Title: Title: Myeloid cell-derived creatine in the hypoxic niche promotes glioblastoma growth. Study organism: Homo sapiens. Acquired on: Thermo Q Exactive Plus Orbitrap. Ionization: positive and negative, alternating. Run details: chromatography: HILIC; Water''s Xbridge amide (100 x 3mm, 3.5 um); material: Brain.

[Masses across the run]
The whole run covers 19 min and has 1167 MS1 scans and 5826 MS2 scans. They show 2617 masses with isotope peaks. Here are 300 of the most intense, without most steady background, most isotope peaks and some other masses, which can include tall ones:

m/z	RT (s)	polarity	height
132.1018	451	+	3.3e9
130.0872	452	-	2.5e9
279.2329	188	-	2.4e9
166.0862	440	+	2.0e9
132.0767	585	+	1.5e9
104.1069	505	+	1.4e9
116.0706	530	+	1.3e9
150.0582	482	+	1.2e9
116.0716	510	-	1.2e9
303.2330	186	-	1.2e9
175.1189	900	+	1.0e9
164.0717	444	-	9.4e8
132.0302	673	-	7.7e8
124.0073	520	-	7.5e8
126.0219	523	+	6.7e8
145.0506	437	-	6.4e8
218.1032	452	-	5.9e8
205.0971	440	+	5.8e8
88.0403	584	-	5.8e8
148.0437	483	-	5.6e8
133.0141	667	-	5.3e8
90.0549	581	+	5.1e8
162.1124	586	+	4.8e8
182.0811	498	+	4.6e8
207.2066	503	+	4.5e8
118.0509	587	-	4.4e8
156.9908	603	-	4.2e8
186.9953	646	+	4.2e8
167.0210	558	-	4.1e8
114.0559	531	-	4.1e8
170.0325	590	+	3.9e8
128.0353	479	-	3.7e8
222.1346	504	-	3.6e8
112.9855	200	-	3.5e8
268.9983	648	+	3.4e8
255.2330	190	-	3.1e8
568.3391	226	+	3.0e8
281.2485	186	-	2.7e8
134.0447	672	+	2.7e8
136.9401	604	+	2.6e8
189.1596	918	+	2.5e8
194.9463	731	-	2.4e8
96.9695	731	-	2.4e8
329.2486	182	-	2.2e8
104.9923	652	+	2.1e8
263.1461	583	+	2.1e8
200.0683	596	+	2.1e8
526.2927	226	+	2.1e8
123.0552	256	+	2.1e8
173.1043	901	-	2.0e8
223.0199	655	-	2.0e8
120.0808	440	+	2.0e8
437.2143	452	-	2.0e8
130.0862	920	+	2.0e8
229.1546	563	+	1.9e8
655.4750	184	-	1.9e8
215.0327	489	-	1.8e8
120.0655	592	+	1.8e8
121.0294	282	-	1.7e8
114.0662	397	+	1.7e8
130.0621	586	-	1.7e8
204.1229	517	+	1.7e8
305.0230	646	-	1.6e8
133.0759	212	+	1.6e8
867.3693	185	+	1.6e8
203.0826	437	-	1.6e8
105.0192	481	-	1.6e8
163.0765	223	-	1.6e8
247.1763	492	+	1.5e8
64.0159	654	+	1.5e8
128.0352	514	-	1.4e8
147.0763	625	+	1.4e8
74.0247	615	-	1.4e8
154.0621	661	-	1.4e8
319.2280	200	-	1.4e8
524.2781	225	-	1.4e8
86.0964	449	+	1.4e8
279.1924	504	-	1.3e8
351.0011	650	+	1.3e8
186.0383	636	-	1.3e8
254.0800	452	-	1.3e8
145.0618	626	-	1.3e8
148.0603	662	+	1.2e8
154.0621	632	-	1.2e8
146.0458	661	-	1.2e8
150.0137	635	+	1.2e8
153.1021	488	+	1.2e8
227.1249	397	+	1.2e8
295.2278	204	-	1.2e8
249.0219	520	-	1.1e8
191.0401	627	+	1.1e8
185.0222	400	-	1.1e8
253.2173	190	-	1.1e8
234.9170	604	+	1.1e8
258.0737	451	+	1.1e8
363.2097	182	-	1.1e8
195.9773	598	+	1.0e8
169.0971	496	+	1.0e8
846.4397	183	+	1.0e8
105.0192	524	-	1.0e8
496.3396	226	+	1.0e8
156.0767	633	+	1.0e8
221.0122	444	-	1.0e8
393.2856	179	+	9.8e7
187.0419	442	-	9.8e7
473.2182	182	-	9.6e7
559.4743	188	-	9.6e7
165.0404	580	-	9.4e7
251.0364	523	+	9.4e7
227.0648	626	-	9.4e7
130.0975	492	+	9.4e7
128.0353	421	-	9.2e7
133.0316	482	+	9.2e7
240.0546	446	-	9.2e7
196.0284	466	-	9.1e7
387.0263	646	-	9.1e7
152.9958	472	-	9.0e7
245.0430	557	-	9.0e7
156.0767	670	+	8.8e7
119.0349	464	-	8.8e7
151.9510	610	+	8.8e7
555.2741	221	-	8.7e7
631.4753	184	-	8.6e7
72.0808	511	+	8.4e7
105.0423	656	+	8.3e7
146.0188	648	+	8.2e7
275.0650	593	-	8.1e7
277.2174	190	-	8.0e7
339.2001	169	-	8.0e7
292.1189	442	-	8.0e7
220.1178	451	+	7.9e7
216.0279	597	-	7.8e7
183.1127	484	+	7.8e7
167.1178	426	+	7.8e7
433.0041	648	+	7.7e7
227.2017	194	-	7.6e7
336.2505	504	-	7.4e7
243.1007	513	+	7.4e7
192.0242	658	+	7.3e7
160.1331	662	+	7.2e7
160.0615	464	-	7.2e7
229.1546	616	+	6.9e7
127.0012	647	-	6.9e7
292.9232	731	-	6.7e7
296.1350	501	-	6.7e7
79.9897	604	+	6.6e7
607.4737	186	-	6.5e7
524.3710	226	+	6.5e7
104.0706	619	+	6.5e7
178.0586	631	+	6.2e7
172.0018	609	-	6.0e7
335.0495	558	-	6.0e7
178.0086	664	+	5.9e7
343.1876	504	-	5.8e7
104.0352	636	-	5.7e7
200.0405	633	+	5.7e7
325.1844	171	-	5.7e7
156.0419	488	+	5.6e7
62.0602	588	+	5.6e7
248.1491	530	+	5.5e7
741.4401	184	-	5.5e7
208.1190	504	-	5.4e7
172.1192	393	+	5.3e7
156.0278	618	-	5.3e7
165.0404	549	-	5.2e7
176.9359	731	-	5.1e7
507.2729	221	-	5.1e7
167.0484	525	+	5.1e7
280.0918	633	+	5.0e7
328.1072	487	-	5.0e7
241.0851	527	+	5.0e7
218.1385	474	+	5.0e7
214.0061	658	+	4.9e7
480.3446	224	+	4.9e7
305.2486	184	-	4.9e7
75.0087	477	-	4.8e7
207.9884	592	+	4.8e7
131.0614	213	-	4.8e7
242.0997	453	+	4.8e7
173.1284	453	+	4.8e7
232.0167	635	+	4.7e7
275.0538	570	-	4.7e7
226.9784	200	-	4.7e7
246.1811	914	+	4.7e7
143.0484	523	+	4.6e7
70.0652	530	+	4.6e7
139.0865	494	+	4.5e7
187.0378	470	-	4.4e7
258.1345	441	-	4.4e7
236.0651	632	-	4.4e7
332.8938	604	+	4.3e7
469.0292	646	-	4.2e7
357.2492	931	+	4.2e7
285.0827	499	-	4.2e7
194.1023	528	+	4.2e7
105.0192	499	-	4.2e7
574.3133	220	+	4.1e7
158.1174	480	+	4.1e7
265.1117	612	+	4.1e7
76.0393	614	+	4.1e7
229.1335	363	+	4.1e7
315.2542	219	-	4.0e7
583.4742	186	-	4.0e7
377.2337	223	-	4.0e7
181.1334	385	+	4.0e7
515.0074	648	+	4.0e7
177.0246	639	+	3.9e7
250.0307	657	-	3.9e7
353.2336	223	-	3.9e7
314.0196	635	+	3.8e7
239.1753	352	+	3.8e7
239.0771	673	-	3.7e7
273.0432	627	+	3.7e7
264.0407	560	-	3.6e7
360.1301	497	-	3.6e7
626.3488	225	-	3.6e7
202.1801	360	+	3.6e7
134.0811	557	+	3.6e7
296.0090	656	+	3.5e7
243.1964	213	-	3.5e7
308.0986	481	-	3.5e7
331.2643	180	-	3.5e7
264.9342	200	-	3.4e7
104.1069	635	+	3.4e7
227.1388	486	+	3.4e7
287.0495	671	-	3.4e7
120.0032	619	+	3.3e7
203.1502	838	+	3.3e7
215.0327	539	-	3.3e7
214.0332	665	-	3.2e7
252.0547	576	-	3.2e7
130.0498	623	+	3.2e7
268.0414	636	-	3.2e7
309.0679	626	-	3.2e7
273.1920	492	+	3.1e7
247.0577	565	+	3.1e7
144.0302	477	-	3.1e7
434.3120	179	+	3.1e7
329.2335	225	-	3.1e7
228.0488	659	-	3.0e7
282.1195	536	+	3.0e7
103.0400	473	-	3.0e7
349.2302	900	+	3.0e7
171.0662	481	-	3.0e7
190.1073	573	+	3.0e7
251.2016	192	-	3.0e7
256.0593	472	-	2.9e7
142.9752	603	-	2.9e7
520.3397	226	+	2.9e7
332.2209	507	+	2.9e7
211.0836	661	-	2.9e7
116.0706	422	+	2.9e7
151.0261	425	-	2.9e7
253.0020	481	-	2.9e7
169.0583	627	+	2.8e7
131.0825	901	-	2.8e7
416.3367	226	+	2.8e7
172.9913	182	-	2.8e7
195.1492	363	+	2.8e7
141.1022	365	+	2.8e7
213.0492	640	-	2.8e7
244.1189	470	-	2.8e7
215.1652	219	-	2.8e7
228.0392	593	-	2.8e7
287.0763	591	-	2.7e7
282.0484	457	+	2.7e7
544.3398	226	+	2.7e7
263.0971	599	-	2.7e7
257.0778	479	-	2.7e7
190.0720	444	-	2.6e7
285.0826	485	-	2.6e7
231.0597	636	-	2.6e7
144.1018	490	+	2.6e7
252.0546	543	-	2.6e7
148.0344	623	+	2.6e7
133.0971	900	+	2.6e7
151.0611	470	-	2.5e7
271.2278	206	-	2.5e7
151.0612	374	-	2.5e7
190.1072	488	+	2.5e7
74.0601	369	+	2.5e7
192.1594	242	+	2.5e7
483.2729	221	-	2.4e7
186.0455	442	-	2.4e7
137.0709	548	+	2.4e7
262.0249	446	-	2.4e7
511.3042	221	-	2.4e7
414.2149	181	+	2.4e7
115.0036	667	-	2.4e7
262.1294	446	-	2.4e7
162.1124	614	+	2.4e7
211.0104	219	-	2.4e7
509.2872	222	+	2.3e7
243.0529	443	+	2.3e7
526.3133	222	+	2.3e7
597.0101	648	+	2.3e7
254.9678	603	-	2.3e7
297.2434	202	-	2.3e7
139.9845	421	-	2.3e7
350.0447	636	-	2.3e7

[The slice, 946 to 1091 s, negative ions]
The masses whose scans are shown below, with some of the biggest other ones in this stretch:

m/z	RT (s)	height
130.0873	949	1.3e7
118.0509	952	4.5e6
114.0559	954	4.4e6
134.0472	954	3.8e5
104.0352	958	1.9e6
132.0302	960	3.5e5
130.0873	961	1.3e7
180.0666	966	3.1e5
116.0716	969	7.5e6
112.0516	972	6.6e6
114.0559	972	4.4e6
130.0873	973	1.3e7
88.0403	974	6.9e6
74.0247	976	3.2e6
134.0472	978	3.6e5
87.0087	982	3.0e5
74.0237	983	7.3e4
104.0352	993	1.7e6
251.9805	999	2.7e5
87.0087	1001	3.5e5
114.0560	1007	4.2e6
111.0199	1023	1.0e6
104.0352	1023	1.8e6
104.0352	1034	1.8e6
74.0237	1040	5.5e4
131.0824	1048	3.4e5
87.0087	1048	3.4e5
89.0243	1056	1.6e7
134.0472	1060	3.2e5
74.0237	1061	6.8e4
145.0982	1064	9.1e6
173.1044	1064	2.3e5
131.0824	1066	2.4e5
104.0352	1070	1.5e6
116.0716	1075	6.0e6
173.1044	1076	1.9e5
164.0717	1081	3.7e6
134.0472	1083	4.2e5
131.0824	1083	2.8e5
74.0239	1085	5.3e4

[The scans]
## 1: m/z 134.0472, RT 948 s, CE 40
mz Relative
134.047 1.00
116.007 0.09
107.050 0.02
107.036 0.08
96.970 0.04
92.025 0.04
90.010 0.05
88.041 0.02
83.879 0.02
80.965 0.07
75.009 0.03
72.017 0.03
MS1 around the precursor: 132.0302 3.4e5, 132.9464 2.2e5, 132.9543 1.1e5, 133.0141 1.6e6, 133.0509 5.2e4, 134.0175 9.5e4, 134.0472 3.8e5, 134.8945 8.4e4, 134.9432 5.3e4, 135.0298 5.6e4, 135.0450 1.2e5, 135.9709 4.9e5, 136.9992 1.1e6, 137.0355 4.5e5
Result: The ion is C5H4N5-.

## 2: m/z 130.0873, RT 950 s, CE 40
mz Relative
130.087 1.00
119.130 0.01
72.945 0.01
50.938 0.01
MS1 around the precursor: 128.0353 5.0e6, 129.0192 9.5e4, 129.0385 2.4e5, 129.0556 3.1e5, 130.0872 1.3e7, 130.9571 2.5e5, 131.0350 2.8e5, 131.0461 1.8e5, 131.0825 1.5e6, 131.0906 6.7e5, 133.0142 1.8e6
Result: The ion is C6H12NO2-.

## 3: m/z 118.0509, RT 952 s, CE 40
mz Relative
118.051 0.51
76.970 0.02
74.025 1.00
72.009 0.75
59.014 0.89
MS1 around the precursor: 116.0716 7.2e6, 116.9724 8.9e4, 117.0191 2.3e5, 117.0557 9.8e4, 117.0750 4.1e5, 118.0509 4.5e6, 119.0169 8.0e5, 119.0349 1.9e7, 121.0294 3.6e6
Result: Tentatively threonine, CC(O)C(N)C(=O)O or a related isomer (C4H9NO3, [M-H]-). Confidence 0.70.
Structure candidates for C4H9NO3 [M-H]-, most likely first:
- 36% threonine, CC(O)C(N)C(=O)O
- 16% 2,3-dihydroxybutanamide, CC(O)C(O)C(N)=O
- 48% other
Peak assignments:
- 59.014 C2H3O2- (loss of C2H5NO)
- 72.009 C2H2NO2- (loss of C2H6O)
- 74.025 C2H4NO2- (loss of C2H4O)
- 118.051 C4H8NO3- precursor

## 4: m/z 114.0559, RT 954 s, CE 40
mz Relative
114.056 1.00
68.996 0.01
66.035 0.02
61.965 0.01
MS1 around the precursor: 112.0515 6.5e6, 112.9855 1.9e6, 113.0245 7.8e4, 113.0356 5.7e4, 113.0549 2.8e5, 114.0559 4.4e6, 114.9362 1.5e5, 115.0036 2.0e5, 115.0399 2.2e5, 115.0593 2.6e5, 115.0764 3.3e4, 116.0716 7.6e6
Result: C5H8NO2-; most likely C5H9NO2 as [M-H]-. No structure assigned.

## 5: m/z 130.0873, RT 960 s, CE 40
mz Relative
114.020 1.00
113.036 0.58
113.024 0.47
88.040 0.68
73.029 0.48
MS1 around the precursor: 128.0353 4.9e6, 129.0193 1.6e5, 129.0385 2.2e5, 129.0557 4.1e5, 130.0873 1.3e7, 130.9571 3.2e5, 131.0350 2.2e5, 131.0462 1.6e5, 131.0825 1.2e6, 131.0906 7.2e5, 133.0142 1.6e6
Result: The ion is C6H12NO2-. Much of the strong signal is not assigned to this ion.

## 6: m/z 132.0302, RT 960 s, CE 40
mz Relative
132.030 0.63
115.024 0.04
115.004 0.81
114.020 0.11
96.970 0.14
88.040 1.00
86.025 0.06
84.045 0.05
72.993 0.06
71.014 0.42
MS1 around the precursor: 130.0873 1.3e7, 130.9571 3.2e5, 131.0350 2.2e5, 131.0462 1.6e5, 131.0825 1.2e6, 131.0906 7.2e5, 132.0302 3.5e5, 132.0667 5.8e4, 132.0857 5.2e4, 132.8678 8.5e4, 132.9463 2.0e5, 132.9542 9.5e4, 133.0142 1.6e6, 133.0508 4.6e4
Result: Ion formula probably C4H6NO4-. The call may need more than this one scan. Confidence 0.77.
Peak assignments:
- 71.014 C3H3O2- (loss of CH3NO2)
- 72.993 C2HO3- (loss of C2H5NO)
- 86.025 C3H4NO2- (loss of CH2O2)
- 88.040 C3H6NO2- (loss of CO2)
- 114.020 C4H4NO3- (loss of H2O)
- 115.004 C4H3O4- (loss of NH3)
- 132.030 C4H6NO4- precursor

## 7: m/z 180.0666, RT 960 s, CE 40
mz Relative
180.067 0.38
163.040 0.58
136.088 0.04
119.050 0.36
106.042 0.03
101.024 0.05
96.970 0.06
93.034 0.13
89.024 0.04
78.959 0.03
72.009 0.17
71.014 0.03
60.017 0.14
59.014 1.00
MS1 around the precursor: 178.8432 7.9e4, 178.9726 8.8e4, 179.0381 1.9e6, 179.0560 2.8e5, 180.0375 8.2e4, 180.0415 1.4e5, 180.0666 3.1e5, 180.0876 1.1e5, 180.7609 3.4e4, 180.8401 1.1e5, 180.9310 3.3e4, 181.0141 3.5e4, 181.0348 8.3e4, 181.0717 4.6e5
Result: Mass differences fit NH3 to 163.040. Small ions: 93.034 C6H5O-, 72.009 C2H2NO2-, 59.014 C2H3O2-. Formula: undetermined. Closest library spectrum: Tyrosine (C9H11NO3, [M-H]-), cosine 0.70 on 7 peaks; too weak to name it. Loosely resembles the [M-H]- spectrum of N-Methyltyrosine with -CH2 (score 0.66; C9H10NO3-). The spectrum may be mixed.

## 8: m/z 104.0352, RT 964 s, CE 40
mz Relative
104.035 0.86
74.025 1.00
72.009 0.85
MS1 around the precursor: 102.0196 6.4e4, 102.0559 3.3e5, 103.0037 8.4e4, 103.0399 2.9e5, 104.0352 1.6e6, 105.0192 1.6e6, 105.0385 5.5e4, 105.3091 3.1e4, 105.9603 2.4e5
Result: Tentatively SERINE, NC(CO)C(=O)O or a related isomer (C3H7NO3, [M-H]-). Confidence 0.62.
Structure candidates for C3H7NO3 [M-H]-, most likely first:
- 44% SERINE, NC(CO)C(=O)O
- 56% other
Peak assignments:
- 72.009 C2H2NO2- (loss of CH4O)
- 74.025 C2H4NO2- (loss of CH2O)
- 104.035 C3H6NO3- precursor

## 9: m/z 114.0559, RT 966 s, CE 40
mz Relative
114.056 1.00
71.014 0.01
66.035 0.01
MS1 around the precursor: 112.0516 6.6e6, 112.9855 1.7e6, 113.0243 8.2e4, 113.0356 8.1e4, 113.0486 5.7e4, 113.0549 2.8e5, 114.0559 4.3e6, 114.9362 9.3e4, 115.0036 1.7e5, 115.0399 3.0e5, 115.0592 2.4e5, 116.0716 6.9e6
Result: C5H8NO2-; most likely C5H9NO2 as [M-H]-. No structure assigned. Confidence 0.99.
Structure candidates for C5H9NO2 [M-H]-, most likely first:
- 14% Proline, O=C(O)C1CCCN1
- 11% 4-methylazetidine-2-carboxylic acid, CC1CC(C(=O)O)N1
- 8% 3-aminocyclobutane-1-carboxylic acid, NC1CC(C(=O)O)C1
- 4% 1-methylazetidine-2-carboxylic acid, CN1CCC1C(=O)O
- 4% 2-(ethenylamino)propanoic acid, C=CNC(C)C(=O)O
- 59% other
Peak assignments:
- 66.035 C4H4N- (loss of CH4O2)
- 71.014 C3H3O2- (loss of C2H5N)
- 114.056 C5H8NO2- precursor

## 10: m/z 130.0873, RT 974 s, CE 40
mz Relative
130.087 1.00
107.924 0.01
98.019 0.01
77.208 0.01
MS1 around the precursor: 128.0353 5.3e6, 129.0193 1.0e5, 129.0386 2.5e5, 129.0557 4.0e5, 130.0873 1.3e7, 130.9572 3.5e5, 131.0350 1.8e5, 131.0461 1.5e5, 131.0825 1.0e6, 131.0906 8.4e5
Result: The ion is C6H12NO2-. A better scan would help confirm this.

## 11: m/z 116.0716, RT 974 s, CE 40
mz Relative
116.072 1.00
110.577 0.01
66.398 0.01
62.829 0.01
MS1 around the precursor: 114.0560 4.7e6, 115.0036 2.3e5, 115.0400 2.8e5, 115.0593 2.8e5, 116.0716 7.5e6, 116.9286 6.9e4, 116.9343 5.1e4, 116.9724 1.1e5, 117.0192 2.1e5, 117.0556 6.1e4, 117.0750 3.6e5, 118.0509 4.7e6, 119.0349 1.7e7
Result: The ion is C5H10NO2-. A better scan would help confirm this.

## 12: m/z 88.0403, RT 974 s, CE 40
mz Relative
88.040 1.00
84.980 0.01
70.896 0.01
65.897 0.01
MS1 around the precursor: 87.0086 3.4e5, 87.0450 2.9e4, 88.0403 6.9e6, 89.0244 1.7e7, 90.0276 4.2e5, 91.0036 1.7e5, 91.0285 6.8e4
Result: The ion is C3H6NO2-.

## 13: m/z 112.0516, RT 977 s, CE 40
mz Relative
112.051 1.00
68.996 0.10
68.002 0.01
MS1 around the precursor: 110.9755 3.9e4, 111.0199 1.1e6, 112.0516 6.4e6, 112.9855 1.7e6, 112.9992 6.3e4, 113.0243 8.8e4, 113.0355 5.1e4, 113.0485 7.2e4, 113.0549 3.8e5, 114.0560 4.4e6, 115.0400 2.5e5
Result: Ion formula probably C4H6N3O-.

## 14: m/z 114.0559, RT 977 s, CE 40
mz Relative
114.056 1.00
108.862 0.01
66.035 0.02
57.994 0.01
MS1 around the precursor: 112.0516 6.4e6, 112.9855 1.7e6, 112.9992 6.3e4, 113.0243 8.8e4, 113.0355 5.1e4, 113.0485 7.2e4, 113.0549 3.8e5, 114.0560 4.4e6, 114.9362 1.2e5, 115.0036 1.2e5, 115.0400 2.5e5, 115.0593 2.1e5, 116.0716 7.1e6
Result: C5H8NO2-; most likely C5H9NO2 as [M-H]-. No structure assigned. Confidence 0.89.
Structure candidates for C5H9NO2 [M-H]-, most likely first:
- 38% N-hydroxy-2-methylbut-2-enamide, CC=C(C)C(=O)NO
- 8% N-hydroxy-3-methylbut-2-enamide, CC(C)=CC(=O)NO
- 3% methyl(prop-2-enyl)carbamic acid, C=CCN(C)C(=O)O
- 51% other
Peak assignments:
- 57.994 CNO2- (loss of C4H8)
- 66.035 C4H4N- (loss of CH4O2)
- 114.056 C5H8NO2- precursor

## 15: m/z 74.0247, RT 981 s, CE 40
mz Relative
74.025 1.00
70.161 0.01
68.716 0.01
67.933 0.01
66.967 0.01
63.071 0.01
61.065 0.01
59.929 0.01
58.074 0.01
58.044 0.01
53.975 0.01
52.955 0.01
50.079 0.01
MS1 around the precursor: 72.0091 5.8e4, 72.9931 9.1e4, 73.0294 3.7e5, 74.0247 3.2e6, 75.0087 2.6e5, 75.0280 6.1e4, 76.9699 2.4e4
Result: Ion formula probably C2H4NO2-.

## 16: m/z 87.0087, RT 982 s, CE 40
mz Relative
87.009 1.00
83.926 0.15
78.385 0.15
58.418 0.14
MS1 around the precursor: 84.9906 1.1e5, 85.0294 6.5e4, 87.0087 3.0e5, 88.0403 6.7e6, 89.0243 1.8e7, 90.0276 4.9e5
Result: The ion is C3H3O3-. Another ion of the same compound would help confirm this.

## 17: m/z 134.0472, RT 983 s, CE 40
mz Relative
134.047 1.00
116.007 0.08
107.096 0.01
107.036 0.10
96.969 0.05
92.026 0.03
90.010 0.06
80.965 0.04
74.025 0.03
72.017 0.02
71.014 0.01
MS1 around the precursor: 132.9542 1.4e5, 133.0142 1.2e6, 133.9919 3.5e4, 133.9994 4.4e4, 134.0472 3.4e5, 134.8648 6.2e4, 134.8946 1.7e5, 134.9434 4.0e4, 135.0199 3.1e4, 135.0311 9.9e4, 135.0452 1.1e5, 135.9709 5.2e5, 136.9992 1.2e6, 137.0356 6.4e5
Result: The ion is C5H4N5-.

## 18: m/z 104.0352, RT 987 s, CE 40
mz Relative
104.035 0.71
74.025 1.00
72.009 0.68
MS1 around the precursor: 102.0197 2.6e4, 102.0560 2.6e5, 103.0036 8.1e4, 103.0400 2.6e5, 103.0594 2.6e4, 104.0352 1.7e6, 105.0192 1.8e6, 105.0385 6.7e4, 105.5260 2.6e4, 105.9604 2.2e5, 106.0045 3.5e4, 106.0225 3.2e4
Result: Tentatively SERINE, NC(CO)C(=O)O or a related isomer (C3H7NO3, [M-H]-). Confidence 0.62. Likely class: Carboxylic acids and derivatives.
Structure candidates for C3H7NO3 [M-H]-, most likely first:
- 44% SERINE, NC(CO)C(=O)O
- 56% other
Peak assignments:
- 72.009 C2H2NO2- (loss of CH4O)
- 74.025 C2H4NO2- (loss of CH2O)
- 104.035 C3H6NO3- precursor

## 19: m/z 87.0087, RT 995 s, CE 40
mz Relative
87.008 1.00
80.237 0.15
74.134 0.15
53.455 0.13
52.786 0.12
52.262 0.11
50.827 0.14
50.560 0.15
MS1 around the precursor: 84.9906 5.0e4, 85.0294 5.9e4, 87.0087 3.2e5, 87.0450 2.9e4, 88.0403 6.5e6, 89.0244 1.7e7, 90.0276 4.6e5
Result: The ion is C3H3O3-. Another ion of the same compound would help confirm this.

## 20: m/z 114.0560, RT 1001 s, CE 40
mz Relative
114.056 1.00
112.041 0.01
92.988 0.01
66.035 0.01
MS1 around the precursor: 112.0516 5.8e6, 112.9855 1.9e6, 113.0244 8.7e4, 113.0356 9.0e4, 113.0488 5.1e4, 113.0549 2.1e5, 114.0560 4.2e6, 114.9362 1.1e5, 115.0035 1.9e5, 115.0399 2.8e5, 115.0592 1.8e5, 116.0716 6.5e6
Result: C5H8NO2-; most likely C5H9NO2 as [M-H]-. No structure assigned.

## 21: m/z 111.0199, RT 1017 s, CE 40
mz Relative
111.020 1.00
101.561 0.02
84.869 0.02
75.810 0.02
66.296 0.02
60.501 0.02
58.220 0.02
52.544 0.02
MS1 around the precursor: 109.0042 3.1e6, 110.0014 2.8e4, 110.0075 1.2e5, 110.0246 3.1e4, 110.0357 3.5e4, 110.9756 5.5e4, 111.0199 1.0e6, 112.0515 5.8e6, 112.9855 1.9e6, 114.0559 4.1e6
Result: The ion is C4H3N2O2-. A better scan would help confirm this.

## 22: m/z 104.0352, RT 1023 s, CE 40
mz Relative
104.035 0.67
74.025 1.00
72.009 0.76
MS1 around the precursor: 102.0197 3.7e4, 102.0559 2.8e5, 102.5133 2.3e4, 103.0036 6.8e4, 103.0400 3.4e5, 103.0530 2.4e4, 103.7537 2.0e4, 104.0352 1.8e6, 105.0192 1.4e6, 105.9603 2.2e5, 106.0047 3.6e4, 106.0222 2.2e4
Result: Tentatively SERINE, NC(CO)C(=O)O or a related isomer (C3H7NO3, [M-H]-). Confidence 0.62.
Structure candidates for C3H7NO3 [M-H]-, most likely first:
- 44% SERINE, NC(CO)C(=O)O
- 56% other
Peak assignments:
- 72.009 C2H2NO2- (loss of CH4O)
- 74.025 C2H4NO2- (loss of CH2O)
- 104.035 C3H6NO3- precursor

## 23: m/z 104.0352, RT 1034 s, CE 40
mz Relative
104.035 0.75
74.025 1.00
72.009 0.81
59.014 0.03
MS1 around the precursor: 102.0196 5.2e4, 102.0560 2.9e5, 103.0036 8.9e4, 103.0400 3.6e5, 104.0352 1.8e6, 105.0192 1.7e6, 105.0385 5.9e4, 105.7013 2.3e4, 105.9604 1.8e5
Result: Tentatively SERINE, NC(CO)C(=O)O or a related isomer (C3H7NO3, [M-H]-). Confidence 0.62. Likely class: Carboxylic acids and derivatives.
Structure candidates for C3H7NO3 [M-H]-, most likely first:
- 44% SERINE, NC(CO)C(=O)O
- 56% other
Peak assignments:
- 72.009 C2H2NO2- (loss of CH4O)
- 74.025 C2H4NO2- (loss of CH2O)
- 104.035 C3H6NO3- precursor

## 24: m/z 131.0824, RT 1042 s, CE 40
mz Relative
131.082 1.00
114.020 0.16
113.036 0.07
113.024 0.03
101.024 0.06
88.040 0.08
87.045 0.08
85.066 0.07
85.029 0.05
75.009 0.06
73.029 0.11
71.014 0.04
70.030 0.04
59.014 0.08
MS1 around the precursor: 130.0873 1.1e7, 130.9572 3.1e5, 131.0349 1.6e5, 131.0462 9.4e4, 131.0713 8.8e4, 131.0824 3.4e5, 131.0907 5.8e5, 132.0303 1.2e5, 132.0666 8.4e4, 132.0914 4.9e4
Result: Small ions: 88.040 C3H6NO2-, 87.045 C4H7O2-, 85.066 C5H9O-, 85.029 C4H5O2-, 73.029 C3H5O2-, 71.014 C3H3O2-, 70.030 C3H4NO-, 59.014 C2H3O2-. Formula: undetermined. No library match. The spectrum may be mixed.

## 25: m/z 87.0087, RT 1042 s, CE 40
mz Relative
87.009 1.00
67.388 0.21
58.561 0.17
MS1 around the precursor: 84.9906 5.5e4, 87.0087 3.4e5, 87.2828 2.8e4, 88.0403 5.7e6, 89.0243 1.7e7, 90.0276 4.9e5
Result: The ion is C3H3O3-. Another ion of the same compound would help confirm this.

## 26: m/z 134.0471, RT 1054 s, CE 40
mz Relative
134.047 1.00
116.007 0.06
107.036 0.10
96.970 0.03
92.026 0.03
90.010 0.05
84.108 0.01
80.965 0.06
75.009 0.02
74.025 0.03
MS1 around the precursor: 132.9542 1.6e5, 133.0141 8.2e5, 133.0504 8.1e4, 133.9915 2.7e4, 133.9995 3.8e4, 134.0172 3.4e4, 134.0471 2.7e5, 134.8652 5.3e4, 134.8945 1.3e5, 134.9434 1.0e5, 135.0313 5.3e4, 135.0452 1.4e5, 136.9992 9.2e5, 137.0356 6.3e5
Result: The ion is C5H4N5-.

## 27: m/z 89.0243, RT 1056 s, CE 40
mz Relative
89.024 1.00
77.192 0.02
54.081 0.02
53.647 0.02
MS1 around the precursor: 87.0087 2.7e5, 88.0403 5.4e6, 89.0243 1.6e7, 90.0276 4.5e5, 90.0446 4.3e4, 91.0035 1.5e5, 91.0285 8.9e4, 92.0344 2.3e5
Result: The ion is C3H5O3-. A better scan would help confirm this.

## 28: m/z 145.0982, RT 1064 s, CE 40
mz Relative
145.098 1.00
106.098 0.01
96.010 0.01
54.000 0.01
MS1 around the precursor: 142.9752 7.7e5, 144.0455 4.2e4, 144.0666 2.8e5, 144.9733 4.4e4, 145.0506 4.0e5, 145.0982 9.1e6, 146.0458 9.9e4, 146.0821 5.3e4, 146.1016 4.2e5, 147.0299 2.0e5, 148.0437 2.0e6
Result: Ion formula probably C6H13N2O2-.

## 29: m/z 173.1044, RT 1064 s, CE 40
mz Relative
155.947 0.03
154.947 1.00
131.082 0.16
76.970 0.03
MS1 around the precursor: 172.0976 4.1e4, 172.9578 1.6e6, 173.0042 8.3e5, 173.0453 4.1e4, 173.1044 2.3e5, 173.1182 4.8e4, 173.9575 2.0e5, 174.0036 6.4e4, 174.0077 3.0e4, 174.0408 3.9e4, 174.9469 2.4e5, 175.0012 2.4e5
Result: Ion formula probably C6H13N4O2-. The call may need more than this one scan. Much of the strong signal is not assigned to this ion. The spectrum may be mixed.

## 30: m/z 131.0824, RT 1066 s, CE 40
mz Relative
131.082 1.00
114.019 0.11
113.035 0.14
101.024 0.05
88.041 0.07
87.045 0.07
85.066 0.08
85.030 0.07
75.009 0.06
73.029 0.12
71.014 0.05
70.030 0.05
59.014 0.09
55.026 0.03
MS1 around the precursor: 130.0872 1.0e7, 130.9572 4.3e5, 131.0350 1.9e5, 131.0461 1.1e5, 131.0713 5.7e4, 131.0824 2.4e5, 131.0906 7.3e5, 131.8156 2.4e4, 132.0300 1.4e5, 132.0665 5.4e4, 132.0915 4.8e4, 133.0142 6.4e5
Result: Small ions: 88.041 C3H6NO2-, 87.045 C4H7O2-, 85.066 C5H9O-, 85.030 C4H5O2-, 73.029 C3H5O2-, 71.014 C3H3O2-, 70.030 C3H4NO-, 59.014 C2H3O2-. Formula: undetermined. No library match. The spectrum may be mixed.

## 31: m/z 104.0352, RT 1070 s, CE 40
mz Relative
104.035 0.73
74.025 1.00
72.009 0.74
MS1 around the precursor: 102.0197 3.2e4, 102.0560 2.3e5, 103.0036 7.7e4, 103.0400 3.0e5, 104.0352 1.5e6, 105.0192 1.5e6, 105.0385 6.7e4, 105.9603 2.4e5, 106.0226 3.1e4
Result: Tentatively SERINE, NC(CO)C(=O)O or a related isomer (C3H7NO3, [M-H]-). Confidence 0.62. Likely class: Carboxylic acids and derivatives.
Structure candidates for C3H7NO3 [M-H]-, most likely first:
- 44% SERINE, NC(CO)C(=O)O
- 56% other
Peak assignments:
- 72.009 C2H2NO2- (loss of CH4O)
- 74.025 C2H4NO2- (loss of CH2O)
- 104.035 C3H6NO3- precursor

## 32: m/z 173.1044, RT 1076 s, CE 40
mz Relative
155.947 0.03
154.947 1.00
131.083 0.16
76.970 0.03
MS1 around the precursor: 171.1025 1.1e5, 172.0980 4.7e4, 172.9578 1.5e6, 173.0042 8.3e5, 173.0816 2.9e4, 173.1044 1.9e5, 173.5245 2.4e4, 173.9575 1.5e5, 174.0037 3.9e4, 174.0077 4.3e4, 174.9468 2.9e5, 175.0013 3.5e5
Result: Ion formula probably C6H13N4O2-. The call may need more than this one scan. Much of the strong signal is not assigned to this ion. The spectrum may be mixed.

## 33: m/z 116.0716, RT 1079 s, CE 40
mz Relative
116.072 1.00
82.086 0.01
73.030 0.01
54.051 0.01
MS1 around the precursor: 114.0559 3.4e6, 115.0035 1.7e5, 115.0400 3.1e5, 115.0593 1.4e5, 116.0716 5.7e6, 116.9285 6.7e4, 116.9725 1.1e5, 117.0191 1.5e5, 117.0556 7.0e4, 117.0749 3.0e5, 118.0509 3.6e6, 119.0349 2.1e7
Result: The ion is C5H10NO2-.

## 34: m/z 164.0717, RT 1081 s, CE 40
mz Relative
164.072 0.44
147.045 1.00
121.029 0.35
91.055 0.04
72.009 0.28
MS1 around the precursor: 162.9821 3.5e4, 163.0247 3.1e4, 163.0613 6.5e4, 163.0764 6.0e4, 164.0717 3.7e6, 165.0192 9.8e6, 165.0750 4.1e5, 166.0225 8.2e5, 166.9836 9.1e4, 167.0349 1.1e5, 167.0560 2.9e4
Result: Tentatively Phenylalanine, NC(Cc1ccccc1)C(=O)O (C9H11NO2, [M-H]-). Confidence 0.54.
Structure candidates for C9H11NO2 [M-H]-, most likely first:
- 54% Phenylalanine, NC(Cc1ccccc1)C(=O)O
- 46% other
Peak assignments:
- 72.009 C2H2NO2- (loss of C7H8)
- 91.055 C7H7- (loss of C2H3NO2)
- 121.029 C7H5O2- (loss of C2H5N)
- 147.045 C9H7O2- (loss of NH3)
- 164.072 C9H10NO2- precursor

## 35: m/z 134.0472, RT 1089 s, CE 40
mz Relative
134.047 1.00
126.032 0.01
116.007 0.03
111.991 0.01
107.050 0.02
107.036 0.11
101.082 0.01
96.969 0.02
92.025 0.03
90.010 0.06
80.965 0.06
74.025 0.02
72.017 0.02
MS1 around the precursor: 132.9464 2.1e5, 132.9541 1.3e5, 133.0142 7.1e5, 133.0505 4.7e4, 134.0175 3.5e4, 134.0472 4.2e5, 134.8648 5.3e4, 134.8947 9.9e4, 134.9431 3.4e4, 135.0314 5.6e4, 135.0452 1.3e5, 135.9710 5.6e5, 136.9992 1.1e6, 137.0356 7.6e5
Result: The ion is C5H4N5-.

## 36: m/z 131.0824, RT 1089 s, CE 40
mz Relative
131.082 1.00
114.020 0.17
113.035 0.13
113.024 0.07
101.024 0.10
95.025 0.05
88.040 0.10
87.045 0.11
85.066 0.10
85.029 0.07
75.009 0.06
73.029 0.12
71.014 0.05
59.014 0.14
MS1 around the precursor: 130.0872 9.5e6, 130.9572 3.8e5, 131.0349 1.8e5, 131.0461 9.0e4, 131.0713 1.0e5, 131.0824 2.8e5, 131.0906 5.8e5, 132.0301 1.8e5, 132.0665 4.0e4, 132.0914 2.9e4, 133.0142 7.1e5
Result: Small ions: 88.040 C3H6NO2-, 87.045 C4H7O2-, 85.066 C5H9O-, 85.029 C4H5O2-, 73.029 C3H5O2-, 71.014 C3H3O2-, 59.014 C2H3O2-. Formula: undetermined. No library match. The spectrum may be mixed.

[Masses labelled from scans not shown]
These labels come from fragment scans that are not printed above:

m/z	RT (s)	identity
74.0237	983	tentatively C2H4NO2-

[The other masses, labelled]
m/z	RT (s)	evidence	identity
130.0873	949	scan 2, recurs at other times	probably C6H12NO2- (perhaps background, or a peak's tail)
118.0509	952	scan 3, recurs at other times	tentatively threonine or an isomer, C4H9NO3 [M-H]- (perhaps background, or a peak's tail)
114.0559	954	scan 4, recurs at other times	probably C5H9NO2 [M-H]- (perhaps background, or a peak's tail)
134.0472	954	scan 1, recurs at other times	probably C5H4N5- (perhaps background, or a peak's tail)
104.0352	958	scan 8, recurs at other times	tentatively SERINE or an isomer, C3H7NO3 [M-H]- (perhaps background, or a peak's tail)
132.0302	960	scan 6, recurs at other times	tentatively C4H6NO4- (perhaps background, or a peak's tail)
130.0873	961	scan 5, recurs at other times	probably C6H12NO2- (the spectrum may be mixed) (perhaps background, or a peak's tail)
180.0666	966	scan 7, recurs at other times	unlabelled (perhaps background, or a peak's tail)
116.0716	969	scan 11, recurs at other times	probably C5H10NO2- (perhaps background, or a peak's tail)
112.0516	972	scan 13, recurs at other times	tentatively C4H6N3O- (perhaps background, or a peak's tail)
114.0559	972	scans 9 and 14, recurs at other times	probably C5H9NO2 [M-H]- (perhaps background, or a peak's tail)
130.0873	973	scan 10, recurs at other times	probably C6H12NO2- (perhaps background, or a peak's tail)
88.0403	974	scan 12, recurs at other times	probably C3H6NO2- (perhaps background, or a peak's tail)
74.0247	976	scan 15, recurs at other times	tentatively C2H4NO2- (perhaps background, or a peak's tail)
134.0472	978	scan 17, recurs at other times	probably C5H4N5- (perhaps background, or a peak's tail)
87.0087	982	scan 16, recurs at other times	probably C3H3O3- (perhaps background, or a peak's tail)
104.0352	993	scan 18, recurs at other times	tentatively SERINE or an isomer, C3H7NO3 [M-H]- (perhaps background, or a peak's tail)
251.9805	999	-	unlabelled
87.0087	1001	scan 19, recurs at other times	probably C3H3O3- (perhaps background, or a peak's tail)
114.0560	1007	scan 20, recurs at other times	probably C5H9NO2 [M-H]- (perhaps background, or a peak's tail)
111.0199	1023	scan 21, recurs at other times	probably C4H3N2O2- (perhaps background, or a peak's tail)
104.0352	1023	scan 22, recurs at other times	tentatively SERINE or an isomer, C3H7NO3 [M-H]- (perhaps background, or a peak's tail)
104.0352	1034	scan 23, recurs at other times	tentatively SERINE or an isomer, C3H7NO3 [M-H]- (perhaps background, or a peak's tail)
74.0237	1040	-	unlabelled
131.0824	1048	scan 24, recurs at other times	unlabelled (perhaps background, or a peak's tail)
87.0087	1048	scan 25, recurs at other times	probably C3H3O3- (perhaps background, or a peak's tail)
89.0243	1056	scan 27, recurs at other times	probably C3H5O3- (perhaps background, or a peak's tail)
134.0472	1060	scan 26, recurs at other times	probably C5H4N5- (perhaps background, or a peak's tail)
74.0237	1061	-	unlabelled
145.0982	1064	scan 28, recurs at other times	tentatively C6H13N2O2- (perhaps background, or a peak's tail)
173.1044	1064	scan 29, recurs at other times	tentatively C6H13N4O2- (the spectrum may be mixed) (perhaps background, or a peak's tail)
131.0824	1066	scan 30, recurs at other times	unlabelled (perhaps background, or a peak's tail)
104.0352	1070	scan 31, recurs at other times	tentatively SERINE or an isomer, C3H7NO3 [M-H]- (perhaps background, or a peak's tail)
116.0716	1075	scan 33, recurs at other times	probably C5H10NO2- (perhaps background, or a peak's tail)
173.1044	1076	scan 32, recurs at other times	tentatively C6H13N4O2- (the spectrum may be mixed) (perhaps background, or a peak's tail)
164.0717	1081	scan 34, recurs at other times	tentatively Phenylalanine, C9H11NO2 [M-H]- (perhaps background, or a peak's tail)
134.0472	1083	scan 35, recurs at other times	probably C5H4N5- (perhaps background, or a peak's tail)
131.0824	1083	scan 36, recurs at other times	unlabelled (perhaps background, or a peak's tail)
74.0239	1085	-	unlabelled